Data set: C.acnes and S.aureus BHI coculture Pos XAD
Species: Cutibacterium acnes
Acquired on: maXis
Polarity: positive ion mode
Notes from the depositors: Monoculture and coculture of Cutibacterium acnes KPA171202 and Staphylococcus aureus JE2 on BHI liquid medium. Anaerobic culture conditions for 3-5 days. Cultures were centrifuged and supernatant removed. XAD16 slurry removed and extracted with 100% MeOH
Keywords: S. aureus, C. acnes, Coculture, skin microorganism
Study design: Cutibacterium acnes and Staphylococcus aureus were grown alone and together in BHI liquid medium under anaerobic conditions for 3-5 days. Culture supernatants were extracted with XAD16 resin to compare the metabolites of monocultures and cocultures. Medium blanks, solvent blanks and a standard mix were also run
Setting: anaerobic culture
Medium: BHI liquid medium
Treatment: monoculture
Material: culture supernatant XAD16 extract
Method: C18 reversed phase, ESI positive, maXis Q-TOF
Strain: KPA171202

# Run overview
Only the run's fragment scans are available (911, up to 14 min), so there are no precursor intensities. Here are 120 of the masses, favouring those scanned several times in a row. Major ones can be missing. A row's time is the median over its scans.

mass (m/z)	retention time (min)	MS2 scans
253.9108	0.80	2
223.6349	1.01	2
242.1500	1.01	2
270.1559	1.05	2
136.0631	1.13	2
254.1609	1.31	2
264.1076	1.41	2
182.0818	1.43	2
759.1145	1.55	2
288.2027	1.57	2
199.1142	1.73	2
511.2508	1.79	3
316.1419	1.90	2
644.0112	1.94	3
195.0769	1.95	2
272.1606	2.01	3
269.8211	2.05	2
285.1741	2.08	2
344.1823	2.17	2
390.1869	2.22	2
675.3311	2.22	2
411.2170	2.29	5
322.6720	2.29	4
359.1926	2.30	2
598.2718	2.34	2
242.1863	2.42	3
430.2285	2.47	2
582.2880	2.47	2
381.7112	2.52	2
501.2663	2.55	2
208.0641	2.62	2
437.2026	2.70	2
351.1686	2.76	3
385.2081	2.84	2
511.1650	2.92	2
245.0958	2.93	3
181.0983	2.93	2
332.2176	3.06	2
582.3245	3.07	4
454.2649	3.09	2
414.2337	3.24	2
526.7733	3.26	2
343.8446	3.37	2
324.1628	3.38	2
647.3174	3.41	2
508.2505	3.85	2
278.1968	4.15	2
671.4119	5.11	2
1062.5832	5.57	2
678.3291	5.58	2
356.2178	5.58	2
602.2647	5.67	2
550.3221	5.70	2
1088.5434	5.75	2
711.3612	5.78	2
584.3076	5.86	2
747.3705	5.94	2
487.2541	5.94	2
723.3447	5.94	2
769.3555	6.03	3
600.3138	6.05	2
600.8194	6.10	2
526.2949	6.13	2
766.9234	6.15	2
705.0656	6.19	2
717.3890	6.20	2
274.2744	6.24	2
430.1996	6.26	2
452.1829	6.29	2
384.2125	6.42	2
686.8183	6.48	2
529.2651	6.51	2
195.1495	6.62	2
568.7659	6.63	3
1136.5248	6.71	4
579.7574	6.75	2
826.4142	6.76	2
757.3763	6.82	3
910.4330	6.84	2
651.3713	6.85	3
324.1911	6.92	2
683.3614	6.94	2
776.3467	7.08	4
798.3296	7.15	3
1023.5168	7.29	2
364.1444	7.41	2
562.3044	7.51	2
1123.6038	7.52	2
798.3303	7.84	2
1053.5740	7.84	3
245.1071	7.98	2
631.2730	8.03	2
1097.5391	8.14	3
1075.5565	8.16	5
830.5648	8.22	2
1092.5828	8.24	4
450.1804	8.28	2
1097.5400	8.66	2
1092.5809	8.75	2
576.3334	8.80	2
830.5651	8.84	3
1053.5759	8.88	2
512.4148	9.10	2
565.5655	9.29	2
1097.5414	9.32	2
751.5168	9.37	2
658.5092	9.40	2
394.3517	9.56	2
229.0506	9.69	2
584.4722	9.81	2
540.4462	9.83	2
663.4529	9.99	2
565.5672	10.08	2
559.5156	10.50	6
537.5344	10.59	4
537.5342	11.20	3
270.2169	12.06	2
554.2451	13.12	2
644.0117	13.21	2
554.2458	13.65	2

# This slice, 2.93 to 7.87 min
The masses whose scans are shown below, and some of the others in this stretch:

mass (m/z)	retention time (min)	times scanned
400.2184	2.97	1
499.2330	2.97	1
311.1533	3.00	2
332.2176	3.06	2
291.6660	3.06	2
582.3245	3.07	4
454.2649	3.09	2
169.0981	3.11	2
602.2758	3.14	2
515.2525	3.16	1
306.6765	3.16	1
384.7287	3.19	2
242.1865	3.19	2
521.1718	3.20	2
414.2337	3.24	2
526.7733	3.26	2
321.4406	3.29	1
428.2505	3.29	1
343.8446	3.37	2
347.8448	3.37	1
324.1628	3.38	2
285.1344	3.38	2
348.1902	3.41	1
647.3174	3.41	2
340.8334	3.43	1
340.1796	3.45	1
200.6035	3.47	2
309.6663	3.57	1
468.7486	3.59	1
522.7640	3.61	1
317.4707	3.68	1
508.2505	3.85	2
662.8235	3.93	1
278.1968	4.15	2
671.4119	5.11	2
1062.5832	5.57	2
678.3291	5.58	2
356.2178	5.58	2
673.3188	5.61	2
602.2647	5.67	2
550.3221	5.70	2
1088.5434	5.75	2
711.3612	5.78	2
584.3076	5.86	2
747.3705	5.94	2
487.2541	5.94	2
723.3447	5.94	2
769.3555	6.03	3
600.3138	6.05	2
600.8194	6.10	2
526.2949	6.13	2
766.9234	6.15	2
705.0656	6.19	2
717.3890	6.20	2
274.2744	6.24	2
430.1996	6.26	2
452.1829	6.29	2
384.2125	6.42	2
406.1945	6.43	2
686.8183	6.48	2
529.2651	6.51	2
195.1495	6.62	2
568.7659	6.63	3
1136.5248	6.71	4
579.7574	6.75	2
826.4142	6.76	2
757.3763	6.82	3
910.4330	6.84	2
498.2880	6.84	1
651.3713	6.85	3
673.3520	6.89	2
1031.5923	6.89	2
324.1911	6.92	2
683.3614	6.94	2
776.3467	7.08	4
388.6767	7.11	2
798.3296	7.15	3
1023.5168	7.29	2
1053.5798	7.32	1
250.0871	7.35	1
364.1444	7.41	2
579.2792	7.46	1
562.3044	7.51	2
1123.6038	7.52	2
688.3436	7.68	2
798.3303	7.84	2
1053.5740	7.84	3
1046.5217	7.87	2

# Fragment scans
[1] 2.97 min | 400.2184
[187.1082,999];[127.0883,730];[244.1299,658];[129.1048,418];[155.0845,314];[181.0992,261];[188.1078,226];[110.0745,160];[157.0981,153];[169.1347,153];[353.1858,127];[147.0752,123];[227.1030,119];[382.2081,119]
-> Likely formula C17H29N5O6 ([M+H]+, ion C17H30N5O6+). Class: Polypeptides.
Assigned peaks: 382.2081 = C17H28N5O5+; 244.1299 = C10H18N3O4+; 227.1030 = C10H15N2O4+; 188.1078 = C12H14NO+; 187.1082 = C8H15N2O3+; 169.1347 = C9H17N2O+; 157.0981 = C7H13N2O2+

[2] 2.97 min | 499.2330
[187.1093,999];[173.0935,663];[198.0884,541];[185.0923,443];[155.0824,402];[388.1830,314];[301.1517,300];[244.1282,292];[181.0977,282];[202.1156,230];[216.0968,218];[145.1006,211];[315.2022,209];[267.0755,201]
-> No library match. No confident formula. Low-mass fragments fit 145.1006 C11H13+.

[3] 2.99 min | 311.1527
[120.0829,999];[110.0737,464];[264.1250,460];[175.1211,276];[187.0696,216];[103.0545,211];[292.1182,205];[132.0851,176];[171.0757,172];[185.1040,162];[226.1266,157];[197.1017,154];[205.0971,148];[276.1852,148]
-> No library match. No confident formula. Low-mass fragments fit 103.0545 C8H7+.

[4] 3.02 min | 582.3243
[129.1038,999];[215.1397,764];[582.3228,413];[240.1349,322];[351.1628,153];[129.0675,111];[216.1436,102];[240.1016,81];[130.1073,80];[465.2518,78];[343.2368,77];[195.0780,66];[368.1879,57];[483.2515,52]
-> Likely formula C26H43N7O8 ([M+H]+, ion C26H44N7O8+). Class: Polypeptides.
Assigned peaks: 582.3228 = precursor; 368.1879 = C11H26N7O7+; 351.1628 = C11H23N6O7+; 240.1349 = C11H18N3O3+; 240.1016 = C15H14NO2+; 215.1397 = C10H19N2O3+; 195.0780 = C9H11N2O3+

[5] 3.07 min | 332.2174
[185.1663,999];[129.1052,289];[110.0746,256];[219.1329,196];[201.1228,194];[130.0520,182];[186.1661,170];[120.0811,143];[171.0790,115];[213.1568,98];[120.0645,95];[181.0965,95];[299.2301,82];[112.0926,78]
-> Tentative composition C15H30N3O5+.
Ranked candidates for C15H29N3O5 [M+H]+: Leu-Val-Thr, CC(C)CC(N)C(=O)NC(C(=O)NC(C(=O)O)C(C)O)C(C)C: 0.14; not listed: 0.86
Assigned peaks: 201.1228 = C9H17N2O3+; 185.1663 = C10H21N2O+; 181.0965 = C9H13N2O2+; 171.0790 = C10H9N3+•; 130.0520 = C8H6N2+•; 120.0811 = C8H10N+

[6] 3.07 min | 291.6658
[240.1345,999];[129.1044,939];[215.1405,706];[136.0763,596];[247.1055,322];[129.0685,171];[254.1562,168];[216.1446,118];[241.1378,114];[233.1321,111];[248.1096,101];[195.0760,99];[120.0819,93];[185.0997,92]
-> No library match. No confident formula.

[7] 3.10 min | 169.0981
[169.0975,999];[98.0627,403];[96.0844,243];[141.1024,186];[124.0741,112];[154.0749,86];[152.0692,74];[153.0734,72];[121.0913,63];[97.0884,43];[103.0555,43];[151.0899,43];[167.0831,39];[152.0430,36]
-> Ion formula C8H13N2O2+; adduct and structure open. A better scan would help confirm this.

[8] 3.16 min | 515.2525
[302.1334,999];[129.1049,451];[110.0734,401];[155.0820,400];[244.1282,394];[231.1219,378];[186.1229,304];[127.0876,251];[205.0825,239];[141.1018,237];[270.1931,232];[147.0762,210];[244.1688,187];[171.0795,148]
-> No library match. No confident formula. Low-mass fragments fit 147.0762 C5H11N2O3+, 127.0876 C6H11N2O+.

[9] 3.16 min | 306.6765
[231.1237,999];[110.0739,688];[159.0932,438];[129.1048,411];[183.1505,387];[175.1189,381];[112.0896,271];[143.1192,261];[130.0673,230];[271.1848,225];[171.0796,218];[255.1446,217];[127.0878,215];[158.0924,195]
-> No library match. No confident formula.

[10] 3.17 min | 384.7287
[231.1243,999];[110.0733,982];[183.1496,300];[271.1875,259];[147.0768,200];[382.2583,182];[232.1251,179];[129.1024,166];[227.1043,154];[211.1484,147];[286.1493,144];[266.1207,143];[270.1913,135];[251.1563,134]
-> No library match. No confident formula. Low-mass fragments fit 147.0768 C5H11N2O3+.

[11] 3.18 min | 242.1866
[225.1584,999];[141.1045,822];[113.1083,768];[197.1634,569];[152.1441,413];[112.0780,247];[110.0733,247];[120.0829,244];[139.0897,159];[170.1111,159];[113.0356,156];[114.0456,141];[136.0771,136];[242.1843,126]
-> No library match. No confident formula. Low-mass fragments fit 152.1441 C10H18N+, 113.1083 C6H13N2+.

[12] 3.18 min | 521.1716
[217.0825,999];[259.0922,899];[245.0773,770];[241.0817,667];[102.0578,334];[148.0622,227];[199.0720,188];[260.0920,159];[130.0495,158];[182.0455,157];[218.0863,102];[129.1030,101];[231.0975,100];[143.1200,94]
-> Likely formula C19H28N4O13 ([M+H]+, ion C19H29N4O13+).
Ranked candidates for C19H28N4O13 [M+H]+: NC(CC(=O)O)C(=O)NC(CCC(=O)O)C(=O)NC(CCC(=O)O)C(=O)NC(CCC(=O)O)C(=O)O (in silico): 0.09; NC(CC(=O)O)C(=O)NC(CCC(=O)O)C(=O)NC(CCC(=O)NC(CCC(=O)O)C(=O)O)C(=O)O (in silico): 0.03; not listed: 0.88
Assigned peaks: 260.0920 = C14H14NO4+; 259.0922 = C10H15N2O6+; 245.0773 = C9H13N2O6+; 241.0817 = C10H13N2O5+; 231.0975 = C9H15N2O5+; 217.0825 = C8H13N2O5+; 199.0720 = C8H11N2O4+; 182.0455 = C8H8NO4+; 130.0495 = C5H8NO3+; 129.1030 = C6H13N2O+

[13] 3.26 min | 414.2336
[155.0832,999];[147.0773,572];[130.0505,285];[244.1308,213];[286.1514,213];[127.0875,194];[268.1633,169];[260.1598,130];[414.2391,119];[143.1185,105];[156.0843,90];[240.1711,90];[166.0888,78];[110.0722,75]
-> Ion formula C18H32N5O6+; adduct and structure open. Class: Polypeptides.
Assigned peaks: 414.2391 = precursor; 286.1514 = C11H20N5O4+; 260.1598 = C11H22N3O4+; 244.1308 = C10H18N3O4+; 240.1711 = C12H22N3O2+; 147.0773 = C5H11N2O3+; 143.1185 = C7H15N2O+; 130.0505 = C5H8NO3+; 127.0875 = C6H11N2O+; 110.0722 = C5H8N3+

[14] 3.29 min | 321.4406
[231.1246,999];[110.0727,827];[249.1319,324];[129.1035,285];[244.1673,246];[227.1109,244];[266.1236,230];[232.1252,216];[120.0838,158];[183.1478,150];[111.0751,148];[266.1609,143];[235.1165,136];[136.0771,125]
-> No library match. No confident formula.

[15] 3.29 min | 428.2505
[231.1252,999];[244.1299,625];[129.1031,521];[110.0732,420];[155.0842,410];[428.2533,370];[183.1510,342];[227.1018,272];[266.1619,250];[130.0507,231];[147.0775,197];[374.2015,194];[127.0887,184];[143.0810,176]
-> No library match. No confident formula. Low-mass fragments fit 143.0810 C6H11N2O2+, 130.0507 C5H8NO3+, 129.1031 C6H13N2O+.

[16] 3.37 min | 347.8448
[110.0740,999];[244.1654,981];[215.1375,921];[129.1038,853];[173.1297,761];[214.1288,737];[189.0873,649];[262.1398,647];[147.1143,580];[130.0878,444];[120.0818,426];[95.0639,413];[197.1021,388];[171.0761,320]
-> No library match. No confident formula. Low-mass fragments fit 120.0818 C8H10N+. Often a marker: 120.0818 (phenylalanine immonium); isomers are possible.

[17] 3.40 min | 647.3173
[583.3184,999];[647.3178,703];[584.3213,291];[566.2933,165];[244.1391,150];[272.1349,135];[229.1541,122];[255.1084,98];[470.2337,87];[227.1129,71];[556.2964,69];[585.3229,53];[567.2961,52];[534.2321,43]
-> Tentative composition C26H47N8O9S+.
Assigned peaks: 647.3178 = precursor; 583.3184 = C25H43N8O8+; 566.2933 = C25H40N7O8+; 556.2964 = C25H42N5O9+; 534.2321 = C20H36N7O8S+; 227.1129 = C8H19O7+

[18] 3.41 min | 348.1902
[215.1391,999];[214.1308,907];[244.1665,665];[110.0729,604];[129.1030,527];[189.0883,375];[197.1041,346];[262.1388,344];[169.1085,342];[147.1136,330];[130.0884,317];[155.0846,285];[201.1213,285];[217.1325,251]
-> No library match. No confident formula. Low-mass fragments fit 169.1085 C7H13N4O+, 129.1030 C6H13N2O+.

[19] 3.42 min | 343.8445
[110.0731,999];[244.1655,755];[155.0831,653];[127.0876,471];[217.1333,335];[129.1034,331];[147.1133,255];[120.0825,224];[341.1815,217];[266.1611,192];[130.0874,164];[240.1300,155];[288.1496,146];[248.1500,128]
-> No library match. No confident formula. Low-mass fragments fit 130.0874 C6H12NO2+, 129.1034 C6H13N2O+, 127.0876 C6H11N2O+.

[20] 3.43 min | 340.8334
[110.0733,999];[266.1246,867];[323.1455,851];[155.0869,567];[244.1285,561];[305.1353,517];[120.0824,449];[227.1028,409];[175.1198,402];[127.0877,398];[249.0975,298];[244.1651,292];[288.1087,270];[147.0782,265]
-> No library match. No confident formula. Low-mass fragments fit 127.0877 C6H11N2O+.

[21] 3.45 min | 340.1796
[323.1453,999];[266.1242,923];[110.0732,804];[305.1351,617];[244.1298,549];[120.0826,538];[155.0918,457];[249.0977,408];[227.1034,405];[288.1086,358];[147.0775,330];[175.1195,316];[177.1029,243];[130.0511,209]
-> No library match. No confident formula. Low-mass fragments fit 130.0511 C5H8NO3+.

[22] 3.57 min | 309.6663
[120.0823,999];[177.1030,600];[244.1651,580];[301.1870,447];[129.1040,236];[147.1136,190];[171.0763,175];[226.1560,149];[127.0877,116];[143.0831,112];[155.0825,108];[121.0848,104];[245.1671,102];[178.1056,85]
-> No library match. No confident formula.

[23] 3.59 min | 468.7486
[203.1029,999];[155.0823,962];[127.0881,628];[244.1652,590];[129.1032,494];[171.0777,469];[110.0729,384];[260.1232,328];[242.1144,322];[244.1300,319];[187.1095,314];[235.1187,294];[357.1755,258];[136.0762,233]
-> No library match. No confident formula. Low-mass fragments fit 136.0762 C8H10NO+, 129.1032 C6H13N2O+. Often a marker: 136.0762 (tyrosine immonium); isomers are possible.

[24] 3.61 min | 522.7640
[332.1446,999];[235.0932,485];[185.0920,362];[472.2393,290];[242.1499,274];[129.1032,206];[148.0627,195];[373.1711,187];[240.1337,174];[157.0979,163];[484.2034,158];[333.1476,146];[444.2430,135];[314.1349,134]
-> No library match. No confident formula. Low-mass fragments fit 129.1032 C6H13N2O+.

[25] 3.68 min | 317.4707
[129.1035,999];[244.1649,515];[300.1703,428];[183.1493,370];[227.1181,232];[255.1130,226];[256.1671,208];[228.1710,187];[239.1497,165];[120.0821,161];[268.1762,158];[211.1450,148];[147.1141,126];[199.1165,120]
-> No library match. No confident formula.

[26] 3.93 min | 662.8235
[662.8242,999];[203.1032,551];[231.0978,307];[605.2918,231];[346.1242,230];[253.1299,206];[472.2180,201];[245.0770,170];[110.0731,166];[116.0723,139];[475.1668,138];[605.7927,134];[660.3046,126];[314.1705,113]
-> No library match. No confident formula.

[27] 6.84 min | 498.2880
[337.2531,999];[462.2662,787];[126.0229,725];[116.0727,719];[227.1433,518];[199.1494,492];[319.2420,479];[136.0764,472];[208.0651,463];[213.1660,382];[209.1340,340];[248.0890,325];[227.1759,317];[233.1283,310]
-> Ion formula C26H44NO6S+; adduct and structure open.
Assigned peaks: 462.2662 = C26H40NO4S+; 337.2531 = C24H33O+; 319.2420 = C24H31+; 227.1433 = C16H19O+; 209.1340 = C16H17+; 208.0651 = C7H14NO4S+; 199.1494 = C15H19+; 136.0764 = C8H10NO+; 126.0229 = C2H8NO3S+

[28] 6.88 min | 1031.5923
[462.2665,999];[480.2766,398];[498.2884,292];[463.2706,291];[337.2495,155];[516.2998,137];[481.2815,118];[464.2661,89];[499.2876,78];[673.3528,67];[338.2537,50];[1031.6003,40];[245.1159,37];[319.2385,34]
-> Ion formula C52H91N2O14S2+; adduct and structure open. Class: Steroids and steroid derivatives.
Assigned peaks: 1031.6003 = precursor; 337.2495 = C19H33N2O3+

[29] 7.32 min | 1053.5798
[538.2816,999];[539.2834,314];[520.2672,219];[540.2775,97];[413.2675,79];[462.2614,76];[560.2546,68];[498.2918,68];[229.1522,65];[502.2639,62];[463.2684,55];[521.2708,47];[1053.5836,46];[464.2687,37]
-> Ion formula C52H90N2NaO14S2+; adduct and structure open. Some main peaks are unassigned, so the spectrum may be mixed.

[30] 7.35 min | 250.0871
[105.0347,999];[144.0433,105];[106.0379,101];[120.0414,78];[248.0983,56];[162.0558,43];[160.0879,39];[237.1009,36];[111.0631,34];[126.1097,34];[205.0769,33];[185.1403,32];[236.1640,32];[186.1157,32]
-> Ion formula C16H12NO2+; adduct and structure open. A better scan would help confirm this.
Assigned peaks: 162.0558 = C9H8NO2+; 105.0347 = C7H5O+

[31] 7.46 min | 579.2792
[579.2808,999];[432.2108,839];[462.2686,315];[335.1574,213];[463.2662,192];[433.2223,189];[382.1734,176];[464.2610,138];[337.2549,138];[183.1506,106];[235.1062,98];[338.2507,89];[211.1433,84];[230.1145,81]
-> Likely formula C29H40N4O7 ([M+Na]+, ion C29H40N4NaO7+). This ion alone may not settle the call.
Assigned peaks: 579.2808 = precursor; 433.2223 = C23H30N4NaO3+; 432.2108 = C20H31N3NaO6+; 382.1734 = C19H25N3NaO4+; 338.2507 = C23H32NO+; 337.2549 = C24H33O+; 235.1062 = C10H16N2NaO3+; 211.1433 = C9H20N2NaO2+; 183.1506 = C10H19N2O+

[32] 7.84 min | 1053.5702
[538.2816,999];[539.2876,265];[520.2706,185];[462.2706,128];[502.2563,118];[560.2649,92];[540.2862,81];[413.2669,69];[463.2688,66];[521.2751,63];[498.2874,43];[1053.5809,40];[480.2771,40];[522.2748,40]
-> Ion formula C52H90N2NaO14S2+; adduct and structure open. Some main peaks are unassigned, so the spectrum may be mixed.

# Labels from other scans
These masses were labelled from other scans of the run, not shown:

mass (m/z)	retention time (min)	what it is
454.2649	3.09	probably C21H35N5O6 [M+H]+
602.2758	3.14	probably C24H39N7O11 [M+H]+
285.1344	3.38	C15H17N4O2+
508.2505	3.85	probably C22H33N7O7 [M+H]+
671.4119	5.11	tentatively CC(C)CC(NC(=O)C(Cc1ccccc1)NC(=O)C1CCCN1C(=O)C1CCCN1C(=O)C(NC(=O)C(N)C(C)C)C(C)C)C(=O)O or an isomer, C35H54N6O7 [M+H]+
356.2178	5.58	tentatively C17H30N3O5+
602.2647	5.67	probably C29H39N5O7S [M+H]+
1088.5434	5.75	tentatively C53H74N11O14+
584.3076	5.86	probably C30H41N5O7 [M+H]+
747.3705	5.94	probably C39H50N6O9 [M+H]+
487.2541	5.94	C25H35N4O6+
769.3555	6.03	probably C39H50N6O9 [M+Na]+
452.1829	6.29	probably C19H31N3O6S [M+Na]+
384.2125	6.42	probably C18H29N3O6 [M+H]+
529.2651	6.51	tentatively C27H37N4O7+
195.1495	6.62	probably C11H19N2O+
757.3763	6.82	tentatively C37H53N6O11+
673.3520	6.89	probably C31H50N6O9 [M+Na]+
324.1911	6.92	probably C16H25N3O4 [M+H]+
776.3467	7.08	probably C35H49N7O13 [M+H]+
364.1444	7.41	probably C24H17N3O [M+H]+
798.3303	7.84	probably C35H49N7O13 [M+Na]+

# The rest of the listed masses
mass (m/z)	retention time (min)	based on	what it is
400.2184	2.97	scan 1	probably C17H29N5O6 [M+H]+
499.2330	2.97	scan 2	unassigned
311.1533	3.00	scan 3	unassigned
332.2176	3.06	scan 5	tentatively C15H30N3O5+
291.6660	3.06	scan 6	unassigned
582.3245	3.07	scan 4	probably C26H43N7O8 [M+H]+
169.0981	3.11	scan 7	probably C8H13N2O2+
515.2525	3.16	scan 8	unassigned
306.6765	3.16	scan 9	unassigned
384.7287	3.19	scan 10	unassigned
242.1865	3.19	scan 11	unassigned
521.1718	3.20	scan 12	probably C19H28N4O13 [M+H]+
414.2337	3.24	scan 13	C18H32N5O6+
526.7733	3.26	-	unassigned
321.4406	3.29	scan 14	unassigned
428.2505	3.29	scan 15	unassigned
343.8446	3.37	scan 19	unassigned
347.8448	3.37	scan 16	unassigned
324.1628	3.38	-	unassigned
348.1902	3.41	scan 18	unassigned
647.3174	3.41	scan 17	tentatively C26H47N8O9S+
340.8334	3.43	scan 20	unassigned
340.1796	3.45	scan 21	unassigned
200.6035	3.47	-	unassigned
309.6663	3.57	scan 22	unassigned
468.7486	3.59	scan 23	unassigned
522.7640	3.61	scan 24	unassigned
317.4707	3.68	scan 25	unassigned
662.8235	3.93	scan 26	unassigned
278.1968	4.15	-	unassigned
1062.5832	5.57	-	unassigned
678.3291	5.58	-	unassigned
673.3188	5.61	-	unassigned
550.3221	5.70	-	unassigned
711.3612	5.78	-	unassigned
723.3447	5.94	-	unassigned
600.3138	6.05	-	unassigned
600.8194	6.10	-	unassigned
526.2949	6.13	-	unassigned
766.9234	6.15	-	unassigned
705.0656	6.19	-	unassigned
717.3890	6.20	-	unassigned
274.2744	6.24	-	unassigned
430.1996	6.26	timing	probably [M+H]+ of the molecule that gives 452.1829 (C19H31N3O6S)
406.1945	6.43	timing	probably [M+Na]+ of the molecule that gives 384.2125 (C18H29N3O6)
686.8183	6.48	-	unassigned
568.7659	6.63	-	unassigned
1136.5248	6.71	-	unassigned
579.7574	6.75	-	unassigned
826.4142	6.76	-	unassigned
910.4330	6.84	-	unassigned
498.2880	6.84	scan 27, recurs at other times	C26H44NO6S+ (perhaps background, or a peak's tail)
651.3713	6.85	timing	probably [M+H]+ of the molecule that gives 673.3520 (C31H50N6O9)
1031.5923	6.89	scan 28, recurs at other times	C52H91N2O14S2+ (perhaps background, or a peak's tail)
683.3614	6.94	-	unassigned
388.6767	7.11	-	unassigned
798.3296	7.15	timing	probably [M+Na]+ of the molecule that gives 776.3467 (C35H49N7O13)
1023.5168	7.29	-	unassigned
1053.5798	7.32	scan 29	probably C52H90N2NaO14S2+ (the spectrum may be mixed)
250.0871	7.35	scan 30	probably C16H12NO2+
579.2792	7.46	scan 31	probably C29H40N4O7 [M+Na]+
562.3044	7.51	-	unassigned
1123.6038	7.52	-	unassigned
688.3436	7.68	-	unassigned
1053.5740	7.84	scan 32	probably C52H90N2NaO14S2+ (the spectrum may be mixed)
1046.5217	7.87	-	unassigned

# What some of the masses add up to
- At 6.29 min, 2 masses probably come from one molecule, C19H31N3O6S: 452.1829 [M+Na]+ and 430.1996 [M+H]+.
- At 6.42 min, 2 masses probably come from one molecule, C18H29N3O6: 384.2125 [M+H]+ and 406.1945 [M+Na]+.
- At 6.89 min, 2 masses probably come from one molecule, C31H50N6O9: 673.3520 [M+Na]+ and 651.3713 [M+H]+.
- At 7.08 min, 2 masses probably come from one molecule, C35H49N7O13: 776.3467 [M+H]+ and 798.3296 [M+Na]+.